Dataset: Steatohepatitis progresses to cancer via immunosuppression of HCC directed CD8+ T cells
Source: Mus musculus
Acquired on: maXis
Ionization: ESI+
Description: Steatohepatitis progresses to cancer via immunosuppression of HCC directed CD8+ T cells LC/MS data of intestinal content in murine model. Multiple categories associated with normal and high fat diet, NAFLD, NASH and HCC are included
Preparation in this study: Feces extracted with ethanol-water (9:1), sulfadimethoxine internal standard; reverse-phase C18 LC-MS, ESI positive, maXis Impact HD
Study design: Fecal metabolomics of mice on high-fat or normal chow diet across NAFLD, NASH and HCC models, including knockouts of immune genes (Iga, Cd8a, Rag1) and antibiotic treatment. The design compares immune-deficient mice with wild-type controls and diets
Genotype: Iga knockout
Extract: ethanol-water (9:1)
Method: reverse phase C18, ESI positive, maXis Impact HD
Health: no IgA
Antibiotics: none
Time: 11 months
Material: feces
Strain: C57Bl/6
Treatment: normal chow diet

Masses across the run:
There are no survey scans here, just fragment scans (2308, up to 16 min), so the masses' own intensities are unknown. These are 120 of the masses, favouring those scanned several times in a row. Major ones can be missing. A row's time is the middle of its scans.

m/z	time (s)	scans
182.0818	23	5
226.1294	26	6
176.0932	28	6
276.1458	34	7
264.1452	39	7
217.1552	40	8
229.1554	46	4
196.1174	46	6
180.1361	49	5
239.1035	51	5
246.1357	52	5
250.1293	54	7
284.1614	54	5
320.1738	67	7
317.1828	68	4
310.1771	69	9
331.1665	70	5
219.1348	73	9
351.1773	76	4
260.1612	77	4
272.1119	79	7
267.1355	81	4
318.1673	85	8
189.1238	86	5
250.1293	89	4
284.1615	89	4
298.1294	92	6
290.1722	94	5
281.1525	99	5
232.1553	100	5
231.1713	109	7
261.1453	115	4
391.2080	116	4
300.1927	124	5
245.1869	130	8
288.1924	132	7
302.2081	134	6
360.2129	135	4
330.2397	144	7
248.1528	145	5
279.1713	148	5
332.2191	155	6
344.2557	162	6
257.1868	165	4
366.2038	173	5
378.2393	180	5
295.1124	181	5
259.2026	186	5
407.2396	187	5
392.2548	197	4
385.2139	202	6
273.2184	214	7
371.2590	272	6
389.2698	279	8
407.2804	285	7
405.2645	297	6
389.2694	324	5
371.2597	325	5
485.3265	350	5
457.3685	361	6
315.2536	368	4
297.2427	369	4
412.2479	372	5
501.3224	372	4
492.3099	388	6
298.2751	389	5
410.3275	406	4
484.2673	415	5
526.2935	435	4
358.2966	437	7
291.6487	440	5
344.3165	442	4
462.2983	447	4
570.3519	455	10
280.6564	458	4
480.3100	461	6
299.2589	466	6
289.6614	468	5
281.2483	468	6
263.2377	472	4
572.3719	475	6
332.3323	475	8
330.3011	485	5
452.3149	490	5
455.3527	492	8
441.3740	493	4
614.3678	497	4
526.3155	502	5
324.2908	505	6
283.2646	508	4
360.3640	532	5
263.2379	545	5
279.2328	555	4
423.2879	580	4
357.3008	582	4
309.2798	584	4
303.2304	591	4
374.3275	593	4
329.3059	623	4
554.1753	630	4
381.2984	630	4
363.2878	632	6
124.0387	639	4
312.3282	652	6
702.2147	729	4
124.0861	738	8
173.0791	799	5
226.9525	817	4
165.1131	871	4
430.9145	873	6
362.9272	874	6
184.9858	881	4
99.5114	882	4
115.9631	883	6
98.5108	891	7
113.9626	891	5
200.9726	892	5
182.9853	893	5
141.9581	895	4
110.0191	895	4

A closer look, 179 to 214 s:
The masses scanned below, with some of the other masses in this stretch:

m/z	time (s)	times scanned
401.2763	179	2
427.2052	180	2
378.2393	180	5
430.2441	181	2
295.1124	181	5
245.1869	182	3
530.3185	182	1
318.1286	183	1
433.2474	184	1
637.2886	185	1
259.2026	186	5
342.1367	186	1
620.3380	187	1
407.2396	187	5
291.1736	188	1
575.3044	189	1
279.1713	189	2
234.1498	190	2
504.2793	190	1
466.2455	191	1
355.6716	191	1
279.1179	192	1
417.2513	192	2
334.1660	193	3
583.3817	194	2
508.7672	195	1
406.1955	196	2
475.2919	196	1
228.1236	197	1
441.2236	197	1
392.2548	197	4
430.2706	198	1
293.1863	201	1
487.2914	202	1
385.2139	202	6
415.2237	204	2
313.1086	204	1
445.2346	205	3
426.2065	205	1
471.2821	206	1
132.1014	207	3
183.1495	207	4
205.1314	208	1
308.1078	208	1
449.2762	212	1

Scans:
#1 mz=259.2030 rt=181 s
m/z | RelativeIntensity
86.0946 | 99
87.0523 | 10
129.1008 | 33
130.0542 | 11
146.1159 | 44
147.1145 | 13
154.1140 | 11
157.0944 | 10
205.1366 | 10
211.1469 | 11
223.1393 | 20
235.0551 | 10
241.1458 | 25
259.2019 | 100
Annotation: Ion formula probably C13H27N2O3+. This scan alone may not settle the call. Much of the strong signal is not assigned to this ion.

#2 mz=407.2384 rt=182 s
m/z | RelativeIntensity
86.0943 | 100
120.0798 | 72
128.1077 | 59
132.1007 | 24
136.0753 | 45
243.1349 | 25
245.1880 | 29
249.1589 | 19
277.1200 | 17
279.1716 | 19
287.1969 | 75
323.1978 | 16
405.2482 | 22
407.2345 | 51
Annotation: Low-mass fragments fit 128.1077 C7H14NO+, 120.0798 C8H10N+. Commonly read as 120.0798 (phenylalanine immonium), though other structures fit.

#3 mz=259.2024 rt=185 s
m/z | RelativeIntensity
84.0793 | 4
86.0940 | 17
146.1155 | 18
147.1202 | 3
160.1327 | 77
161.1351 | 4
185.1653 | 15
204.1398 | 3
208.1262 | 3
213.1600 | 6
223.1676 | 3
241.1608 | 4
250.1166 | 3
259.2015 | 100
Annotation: Likely formula C13H26N2O3 ([M+H]+, ion C13H27N2O3+). (p = 0.86). Class: Carboxylic acids and derivatives. This scan alone may not settle the call.
Ranked candidates for C13H26N2O3 [M+H]+:
- Leu-leu-ome, COC(=O)C(CC(C)C)NC(=O)C(N)CC(C)C, p=0.14
- CCC(C)C(NC(=O)C(N)CC(C)C)C(=O)OC (in silico), p=0.04
- methyl 2-(3-isopentylureido)-3-methylpentanoate, CCC(C)C(NC(=O)NCCC(C)C)C(=O)OC, p=0.03
- none of these, p=0.79
Peak assignments:
- 160.1327 = C8H18NO2+ (C5H9NO lost)
- 185.1653 = C10H21N2O+ (C3H6O2 lost)
- 213.1600 = C11H21N2O2+ (C2H6O lost)
- 259.2015 = precursor

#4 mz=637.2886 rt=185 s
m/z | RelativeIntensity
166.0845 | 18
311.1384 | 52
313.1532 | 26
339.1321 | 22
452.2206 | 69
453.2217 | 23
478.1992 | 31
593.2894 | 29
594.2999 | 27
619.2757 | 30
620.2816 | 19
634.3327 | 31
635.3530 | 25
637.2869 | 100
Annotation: Likely formula C33H40N4O9 ([M+H]+, ion C33H41N4O9+). (p = 0.88).
Ranked candidates for C33H40N4O9 [M+H]+:
- CC1=C(CCC(=O)O)C(=Cc2[nH]c(CC3NC(=O)C(C(O)CO)=C3C)c(C)c2CCC(=O)O)N=C1C=C1NC(=O)C(C)=C1CCO (in silico), p=0.06
- Cc1c(C=O)[nH]c(Cc2[nH]c3c(c2C)C(=O)C(C(=O)O)C3c2[nH]c(CC3NC(=O)C(CO)C3C)c(C)c2CCC(=O)O)c1CCO (in silico), p=0.04
- none of these, p=0.90
Peak assignments:
- 166.0845 = C7H10N4O+•
- 311.1384 = C18H19N2O3+
- 313.1532 = C18H21N2O3+
- 339.1321 = C19H19N2O4+
- 452.2206 = C30H30NO3+ (C3H11N3O6 lost)
- 619.2757 = C33H39N4O8+ (H2O lost)
- 620.2816 = C33H40N4O8+•
- 637.2869 = precursor

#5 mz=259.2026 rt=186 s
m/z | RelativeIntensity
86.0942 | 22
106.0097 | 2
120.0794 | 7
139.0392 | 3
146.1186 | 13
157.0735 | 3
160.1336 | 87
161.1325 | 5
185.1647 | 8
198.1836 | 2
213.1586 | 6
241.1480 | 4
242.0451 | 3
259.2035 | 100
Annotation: Low-mass fragments fit 160.1336 C8H18NO2+. Candidate ion formulas, none certain: C13H27N2O3+ 0.31.

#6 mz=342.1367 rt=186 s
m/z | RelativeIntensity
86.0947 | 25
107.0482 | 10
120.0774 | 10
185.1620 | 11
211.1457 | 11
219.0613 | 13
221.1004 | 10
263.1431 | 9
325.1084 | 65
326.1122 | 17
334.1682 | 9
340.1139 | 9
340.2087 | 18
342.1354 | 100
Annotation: Losses from the precursor: NH3 to 325.1084.

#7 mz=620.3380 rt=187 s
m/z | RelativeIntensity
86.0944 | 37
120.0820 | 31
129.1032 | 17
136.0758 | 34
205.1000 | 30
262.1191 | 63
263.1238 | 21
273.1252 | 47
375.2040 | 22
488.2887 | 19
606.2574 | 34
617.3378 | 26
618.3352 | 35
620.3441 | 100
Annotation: Low-mass fragments fit 136.0758 C8H10NO+. Commonly read as 136.0758 (tyrosine immonium), though other structures fit.

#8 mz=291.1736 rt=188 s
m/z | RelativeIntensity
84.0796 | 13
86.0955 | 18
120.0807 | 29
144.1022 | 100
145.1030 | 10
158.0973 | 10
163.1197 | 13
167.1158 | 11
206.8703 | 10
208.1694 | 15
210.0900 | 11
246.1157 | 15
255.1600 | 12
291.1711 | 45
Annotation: Losses from the precursor: C2H7N to 246.1157. Low-mass fragments fit 144.1022 C7H14NO2+, 86.0955 C5H12N+. Commonly read as 86.0955 (leucine or isoleucine immonium), though other structures fit.

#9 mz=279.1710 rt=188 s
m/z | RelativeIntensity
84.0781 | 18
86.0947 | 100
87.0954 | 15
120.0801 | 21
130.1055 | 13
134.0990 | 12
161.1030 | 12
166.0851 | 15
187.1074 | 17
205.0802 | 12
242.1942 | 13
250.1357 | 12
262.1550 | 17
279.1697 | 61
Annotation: Likely formula C15H22N2O3 ([M+H]+, ion C15H23N2O3+). Much of the strong signal is not assigned to this ion.

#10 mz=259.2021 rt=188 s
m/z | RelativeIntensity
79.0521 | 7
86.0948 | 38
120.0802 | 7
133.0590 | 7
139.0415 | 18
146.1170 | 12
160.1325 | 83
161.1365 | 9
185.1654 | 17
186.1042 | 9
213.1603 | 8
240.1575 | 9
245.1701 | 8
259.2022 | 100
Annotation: Ion formula probably C13H27N2O3+. (p = 0.59). Class: Carboxylic acids and derivatives.
Peak assignments:
- 120.0802 = C8H10N+
- 146.1170 = C7H16NO2+ (C6H11NO lost)
- 160.1325 = C8H18NO2+ (C5H9NO lost)
- 185.1654 = C10H21N2O+ (C3H6O2 lost)
- 213.1603 = C11H21N2O2+ (C2H6O lost)
- 259.2022 = precursor

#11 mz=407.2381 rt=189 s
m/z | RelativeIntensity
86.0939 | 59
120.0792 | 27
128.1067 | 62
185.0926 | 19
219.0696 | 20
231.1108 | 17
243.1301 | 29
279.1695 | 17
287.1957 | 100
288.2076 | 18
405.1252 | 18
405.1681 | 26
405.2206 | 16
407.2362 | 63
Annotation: No annotation.

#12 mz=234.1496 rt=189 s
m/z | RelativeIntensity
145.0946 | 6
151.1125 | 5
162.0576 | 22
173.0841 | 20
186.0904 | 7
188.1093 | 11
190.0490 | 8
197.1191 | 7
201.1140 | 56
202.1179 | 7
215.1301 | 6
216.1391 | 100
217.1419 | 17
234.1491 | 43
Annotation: The ion is C14H20NO2+. This scan alone may not settle the call. (p = 0.98).
Peak assignments:
- 151.1125 = C10H15O+ (C4H5NO lost)
- 173.0841 = C11H11NO+•
- 186.0904 = C12H12NO+
- 201.1140 = C13H15NO+•
- 216.1391 = C14H18NO+ (H2O lost)
- 234.1491 = precursor

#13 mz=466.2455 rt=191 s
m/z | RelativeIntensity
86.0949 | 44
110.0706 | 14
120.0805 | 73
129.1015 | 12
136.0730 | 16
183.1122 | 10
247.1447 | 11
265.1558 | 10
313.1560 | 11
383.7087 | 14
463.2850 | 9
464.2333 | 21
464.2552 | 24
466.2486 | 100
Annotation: Low-mass fragments fit 120.0805 C8H10N+, 110.0706 C5H8N3+. Commonly read as 120.0805 (phenylalanine immonium), 110.0706 (histidine immonium), though other structures fit.

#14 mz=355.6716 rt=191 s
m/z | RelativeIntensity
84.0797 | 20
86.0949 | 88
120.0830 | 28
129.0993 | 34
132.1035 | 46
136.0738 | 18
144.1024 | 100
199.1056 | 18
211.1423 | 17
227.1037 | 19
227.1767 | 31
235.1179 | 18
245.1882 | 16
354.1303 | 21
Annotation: Low-mass fragments fit 144.1024 C7H14NO2+, 84.0797 C5H10N+. Commonly read as 84.0797 (lysine or pipecolate immonium), though other structures fit.

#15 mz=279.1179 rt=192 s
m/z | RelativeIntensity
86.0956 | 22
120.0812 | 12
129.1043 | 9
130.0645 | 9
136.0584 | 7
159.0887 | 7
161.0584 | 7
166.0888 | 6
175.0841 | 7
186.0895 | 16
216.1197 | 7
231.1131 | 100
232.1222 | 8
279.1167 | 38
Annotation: Losses from the precursor: CH4S to 231.1131. Low-mass fragments fit 120.0812 C8H10N+, 86.0956 C5H12N+. Commonly read as 86.0956 (leucine or isoleucine immonium), though other structures fit.

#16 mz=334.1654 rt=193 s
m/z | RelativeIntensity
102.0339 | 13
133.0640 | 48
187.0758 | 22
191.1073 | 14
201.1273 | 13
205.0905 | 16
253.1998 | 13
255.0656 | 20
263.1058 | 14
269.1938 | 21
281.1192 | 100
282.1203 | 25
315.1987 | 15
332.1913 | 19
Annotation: Ion formula probably C18H24NO5+.

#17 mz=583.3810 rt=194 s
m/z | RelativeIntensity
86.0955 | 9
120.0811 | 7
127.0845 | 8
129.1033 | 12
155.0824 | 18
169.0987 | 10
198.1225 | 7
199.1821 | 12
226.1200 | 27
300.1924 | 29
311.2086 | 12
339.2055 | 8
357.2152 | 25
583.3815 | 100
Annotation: Low-mass fragments fit 120.0811 C8H10N+, 86.0955 C5H12N+. Commonly read as 120.0811 (phenylalanine immonium), 86.0955 (leucine or isoleucine immonium), though other structures fit.

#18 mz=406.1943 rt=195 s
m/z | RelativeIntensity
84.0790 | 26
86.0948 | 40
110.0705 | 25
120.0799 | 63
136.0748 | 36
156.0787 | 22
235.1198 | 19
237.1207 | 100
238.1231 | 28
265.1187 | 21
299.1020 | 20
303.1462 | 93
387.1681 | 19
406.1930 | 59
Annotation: Low-mass fragments fit 120.0799 C8H10N+, 110.0705 C5H8N3+. Commonly read as 120.0799 (phenylalanine immonium), 110.0705 (histidine immonium), though other structures fit.

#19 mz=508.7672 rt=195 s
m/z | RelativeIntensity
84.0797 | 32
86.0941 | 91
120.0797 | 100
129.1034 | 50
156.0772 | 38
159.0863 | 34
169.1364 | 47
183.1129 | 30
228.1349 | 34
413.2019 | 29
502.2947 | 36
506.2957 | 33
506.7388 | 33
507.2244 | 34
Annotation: Low-mass fragments fit 120.0797 C8H10N+, 84.0797 C5H10N+. Commonly read as 120.0797 (phenylalanine immonium), 84.0797 (lysine or pipecolate immonium), though other structures fit.

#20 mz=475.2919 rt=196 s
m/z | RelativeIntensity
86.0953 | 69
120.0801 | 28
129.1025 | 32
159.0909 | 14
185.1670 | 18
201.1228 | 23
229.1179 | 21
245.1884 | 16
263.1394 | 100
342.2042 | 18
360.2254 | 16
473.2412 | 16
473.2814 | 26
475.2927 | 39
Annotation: Ion formula probably C25H39N4O5+. (p = 0.80).
Ranked candidates for C25H38N4O5 [M+H]+:
- CC(C)CC(N)C(=O)NC(C(=O)N1CCCC1C(=O)NC(Cc1ccccc1)C(=O)O)C(C)C (in silico), p=0.04
- CCC(C)C(N)C(=O)NC(C(=O)NC(Cc1ccccc1)C(=O)N1CCCC1C(=O)O)C(C)C (in silico), p=0.03
- CCC(C)C(N)C(=O)NC(C(=O)N1CCCC1C(=O)NC(Cc1ccccc1)C(=O)O)C(C)C (in silico), p=0.03
- CCCC(N)C(=O)NC(C(=O)NC(Cc1ccccc1)C(=O)N1CCCC1C(=O)O)C(C)CC (in silico), p=0.03
- none of these, p=0.87
Peak assignments:
- 120.0801 = C8H10N+
- 129.1025 = C6H13N2O+
- 159.0909 = C10H11N2+
- 201.1228 = C9H17N2O3+
- 229.1179 = C10H17N2O4+
- 263.1394 = C14H19N2O3+
- 475.2927 = precursor

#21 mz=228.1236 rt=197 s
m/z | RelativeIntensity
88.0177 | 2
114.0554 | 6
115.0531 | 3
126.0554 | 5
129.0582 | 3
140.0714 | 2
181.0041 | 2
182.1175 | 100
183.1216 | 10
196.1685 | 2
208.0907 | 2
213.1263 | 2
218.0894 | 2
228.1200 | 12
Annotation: The ion is C11H18NO4+. This scan alone may not settle the call. (p = 0.97).
Peak assignments:
- 114.0554 = C5H8NO2+ (C6H10O2 lost)
- 126.0554 = C6H8NO2+ (C5H10O2 lost)
- 182.1175 = C10H16NO2+ (CH2O2 lost)

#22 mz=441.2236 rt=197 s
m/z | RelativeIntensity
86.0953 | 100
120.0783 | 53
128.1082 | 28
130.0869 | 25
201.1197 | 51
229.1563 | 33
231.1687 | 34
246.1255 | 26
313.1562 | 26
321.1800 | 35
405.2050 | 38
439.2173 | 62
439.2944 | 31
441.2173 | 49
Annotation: Low-mass fragments fit 130.0869 C6H12NO2+.

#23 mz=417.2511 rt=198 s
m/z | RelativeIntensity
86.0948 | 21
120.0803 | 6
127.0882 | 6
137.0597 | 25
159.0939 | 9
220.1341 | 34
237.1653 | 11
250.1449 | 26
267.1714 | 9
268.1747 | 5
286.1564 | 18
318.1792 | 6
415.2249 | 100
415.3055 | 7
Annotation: Ion formula probably C22H33N4O4+. This scan alone may not settle the call.

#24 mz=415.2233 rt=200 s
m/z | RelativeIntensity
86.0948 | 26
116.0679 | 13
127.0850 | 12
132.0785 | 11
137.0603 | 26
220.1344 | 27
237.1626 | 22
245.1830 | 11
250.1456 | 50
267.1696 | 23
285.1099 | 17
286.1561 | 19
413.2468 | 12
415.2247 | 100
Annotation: Ion formula probably C23H31N2O5+. This scan alone may not settle the call.

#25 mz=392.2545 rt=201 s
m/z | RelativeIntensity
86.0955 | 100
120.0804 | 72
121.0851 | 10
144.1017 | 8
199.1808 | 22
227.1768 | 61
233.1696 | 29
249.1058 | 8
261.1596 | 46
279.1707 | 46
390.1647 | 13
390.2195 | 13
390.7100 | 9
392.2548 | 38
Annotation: Likely formula C21H33N3O4 ([M+H]+, ion C21H34N3O4+). (p = 0.95). Class: Polypeptides.
Ranked candidates for C21H33N3O4 [M+H]+:
- Leu-Leu-Phe, CC(C)CC(N)C(=O)NC(CC(C)C)C(=O)NC(Cc1ccccc1)C(=O)O, p=0.14
- Ile-Leu-Phe, CCC(C)C(N)C(=O)NC(CC(C)C)C(=O)NC(Cc1ccccc1)C(=O)O, p=0.05
- Ile-Ile-Phe, CCC(C)C(N)C(=O)NC(C(=O)NC(Cc1ccccc1)C(=O)O)C(C)CC, p=0.04
- Leu-Ile-Phe, CCC(C)C(NC(=O)C(N)CC(C)C)C(=O)NC(Cc1ccccc1)C(=O)O, p=0.03
- none of these, p=0.74
Peak assignments:
- 86.0955 = C5H12N+
- 120.0804 = C8H10N+
- 144.1017 = C7H14NO2+
- 199.1808 = C11H23N2O+ (C10H11NO3 lost)
- 261.1596 = C15H21N2O2+ (C6H13NO2 lost)
- 279.1707 = C15H23N2O3+ (C6H11NO lost)
- 392.2548 = precursor

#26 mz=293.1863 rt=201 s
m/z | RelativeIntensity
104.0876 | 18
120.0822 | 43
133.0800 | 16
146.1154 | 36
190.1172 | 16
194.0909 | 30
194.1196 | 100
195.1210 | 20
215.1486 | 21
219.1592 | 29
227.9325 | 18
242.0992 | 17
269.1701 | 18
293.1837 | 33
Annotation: Likely formula C16H24N2O3 ([M+H]+, ion C16H25N2O3+). Much of the strong signal is not assigned to this ion.

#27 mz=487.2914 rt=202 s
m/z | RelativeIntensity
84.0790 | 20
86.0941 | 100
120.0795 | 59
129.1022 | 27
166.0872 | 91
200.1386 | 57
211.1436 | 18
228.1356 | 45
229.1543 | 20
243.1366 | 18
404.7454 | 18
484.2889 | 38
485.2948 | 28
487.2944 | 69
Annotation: Low-mass fragments fit 129.1022 C6H13N2O+.

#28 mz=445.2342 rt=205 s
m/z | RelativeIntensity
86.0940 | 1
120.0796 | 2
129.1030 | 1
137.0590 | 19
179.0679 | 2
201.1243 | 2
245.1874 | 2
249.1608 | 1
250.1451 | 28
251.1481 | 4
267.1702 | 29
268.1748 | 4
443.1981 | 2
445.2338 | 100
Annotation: Tentatively JBIR-94, COc1cc(CCC(=O)NCCCCNC(=O)CCc2ccc(O)c(OC)c2)ccc1O (C24H32N2O6, [M+H]+). (p = 0.65). Class: Phenols.
Ranked candidates for C24H32N2O6 [M+H]+:
- JBIR-94, COc1cc(CCC(=O)NCCCCNC(=O)CCc2ccc(O)c(OC)c2)ccc1O, p=0.65
- none of these, p=0.35
Peak assignments:
- 129.1030 = C6H13N2O+
- 137.0590 = C8H9O2+
- 201.1243 = C9H17N2O3+
- 249.1608 = C14H21N2O2+ (C10H12O4 lost)
- 250.1451 = C17H18N2+•
- 267.1702 = C14H23N2O3+ (C10H10O3 lost)
- 445.2338 = precursor

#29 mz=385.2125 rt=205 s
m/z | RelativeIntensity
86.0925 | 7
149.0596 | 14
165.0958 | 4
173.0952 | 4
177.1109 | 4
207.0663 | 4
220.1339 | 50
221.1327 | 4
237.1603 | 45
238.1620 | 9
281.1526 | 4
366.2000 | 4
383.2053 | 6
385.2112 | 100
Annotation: Ion formula probably C22H29N2O4+. (p = 0.82).
Peak assignments:
- 149.0596 = C9H9O2+
- 173.0952 = C12H13O+
- 220.1339 = C13H18NO2+ (C9H11NO2 lost)
- 221.1327 = C17H17+ (C5H12N2O4 lost)
- 237.1603 = C13H21N2O2+ (C9H8O2 lost)
- 281.1526 = C19H21O2+ (C3H8N2O2 lost)
- 385.2112 = precursor

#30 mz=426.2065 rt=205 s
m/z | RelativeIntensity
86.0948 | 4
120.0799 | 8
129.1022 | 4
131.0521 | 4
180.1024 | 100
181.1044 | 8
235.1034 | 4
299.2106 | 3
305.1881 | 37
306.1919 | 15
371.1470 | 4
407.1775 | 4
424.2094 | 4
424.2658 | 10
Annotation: Low-mass fragments fit 120.0799 C8H10N+. Candidate ion formulas, none certain: C20H32N3O5S+ 0.13.

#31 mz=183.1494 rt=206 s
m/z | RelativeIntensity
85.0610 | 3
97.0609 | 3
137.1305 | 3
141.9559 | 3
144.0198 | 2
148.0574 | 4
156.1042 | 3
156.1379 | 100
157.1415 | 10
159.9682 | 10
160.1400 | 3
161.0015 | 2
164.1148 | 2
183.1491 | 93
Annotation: Likely formula C10H18N2O ([M+H]+, ion C10H19N2O+). This scan alone may not settle the call. (p = 0.86).
Peak assignments:
- 156.1379 = C9H18NO+ (HCN lost)
- 183.1491 = precursor

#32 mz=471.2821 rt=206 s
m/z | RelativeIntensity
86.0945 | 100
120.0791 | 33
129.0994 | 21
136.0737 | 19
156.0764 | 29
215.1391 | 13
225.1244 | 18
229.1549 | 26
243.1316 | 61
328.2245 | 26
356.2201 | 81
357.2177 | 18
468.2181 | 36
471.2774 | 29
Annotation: Ion formula probably C22H39N4O7+.

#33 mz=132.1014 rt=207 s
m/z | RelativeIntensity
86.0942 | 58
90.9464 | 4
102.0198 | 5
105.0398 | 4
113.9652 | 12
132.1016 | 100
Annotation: The ion is C6H14NO2+. This scan alone may not settle the call.

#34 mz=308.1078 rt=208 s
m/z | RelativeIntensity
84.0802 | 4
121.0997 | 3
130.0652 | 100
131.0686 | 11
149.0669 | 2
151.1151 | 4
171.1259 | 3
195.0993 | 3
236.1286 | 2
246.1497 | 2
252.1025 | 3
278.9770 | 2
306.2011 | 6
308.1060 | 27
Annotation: Ion formula probably C14H18N3O3S+. (p = 0.56).
Peak assignments:
- 84.0802 = C5H10N+
- 130.0652 = C9H8N+ (C5H10N2O3S lost)
- 308.1060 = precursor

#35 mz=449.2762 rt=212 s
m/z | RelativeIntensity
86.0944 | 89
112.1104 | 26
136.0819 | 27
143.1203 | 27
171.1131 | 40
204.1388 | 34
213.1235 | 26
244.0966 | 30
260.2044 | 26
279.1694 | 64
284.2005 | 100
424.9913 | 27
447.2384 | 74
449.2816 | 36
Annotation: Ion formula probably C23H37N4O5+. (p = 0.80).
Peak assignments:
- 171.1131 = C8H15N2O2+
- 204.1388 = C13H18NO+
- 213.1235 = C10H17N2O3+
- 244.0966 = C14H14NO3+
- 279.1694 = C15H23N2O3+ (C8H14N2O2 lost)
- 284.2005 = C19H26NO+ (C4H11N3O4 lost)

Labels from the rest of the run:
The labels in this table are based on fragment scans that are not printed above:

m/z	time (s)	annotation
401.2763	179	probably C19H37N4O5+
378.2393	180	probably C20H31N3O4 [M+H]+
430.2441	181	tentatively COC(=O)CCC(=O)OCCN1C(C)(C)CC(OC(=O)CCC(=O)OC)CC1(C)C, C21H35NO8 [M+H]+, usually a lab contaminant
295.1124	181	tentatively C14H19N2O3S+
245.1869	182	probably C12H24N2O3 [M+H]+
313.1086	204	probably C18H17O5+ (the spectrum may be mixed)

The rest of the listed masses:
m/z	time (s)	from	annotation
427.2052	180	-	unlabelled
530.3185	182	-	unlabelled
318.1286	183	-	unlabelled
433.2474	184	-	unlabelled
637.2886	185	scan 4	probably C33H40N4O9 [M+H]+
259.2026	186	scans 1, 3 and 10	probably C13H26N2O3 [M+H]+
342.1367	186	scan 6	unlabelled
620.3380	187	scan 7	unlabelled
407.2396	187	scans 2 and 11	unlabelled
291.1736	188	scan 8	unlabelled
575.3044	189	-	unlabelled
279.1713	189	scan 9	probably C15H22N2O3 [M+H]+ (the spectrum may be mixed)
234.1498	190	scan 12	probably C14H20NO2+
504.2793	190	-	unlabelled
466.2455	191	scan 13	unlabelled
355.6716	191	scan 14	unlabelled
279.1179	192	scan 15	unlabelled
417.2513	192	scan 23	tentatively C22H33N4O4+
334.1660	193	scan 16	tentatively C18H24NO5+
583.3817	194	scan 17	unlabelled
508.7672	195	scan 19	unlabelled
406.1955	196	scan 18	unlabelled
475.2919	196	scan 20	tentatively C25H39N4O5+
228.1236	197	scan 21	probably C11H18NO4+
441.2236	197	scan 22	unlabelled
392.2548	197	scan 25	probably C21H33N3O4 [M+H]+
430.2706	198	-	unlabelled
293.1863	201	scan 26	probably C16H24N2O3 [M+H]+ (the spectrum may be mixed)
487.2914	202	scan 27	unlabelled
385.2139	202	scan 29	tentatively C22H29N2O4+
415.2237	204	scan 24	tentatively C23H31N2O5+
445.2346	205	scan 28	tentatively JBIR-94, C24H32N2O6 [M+H]+
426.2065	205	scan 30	unlabelled
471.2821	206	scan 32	tentatively C22H39N4O7+
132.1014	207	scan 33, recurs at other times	probably C6H14NO2+ (perhaps background, or a peak's tail)
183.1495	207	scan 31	probably C10H18N2O [M+H]+
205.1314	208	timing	probably [M+Na]+ of the molecule that gives 183.1495 (C10H18N2O)
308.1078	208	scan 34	tentatively C14H18N3O3S+
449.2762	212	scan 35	tentatively C23H37N4O5+

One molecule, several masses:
- At 207 s, 2 masses probably come from one molecule, C10H18N2O: 183.1495 [M+H]+ and 205.1314 [M+Na]+.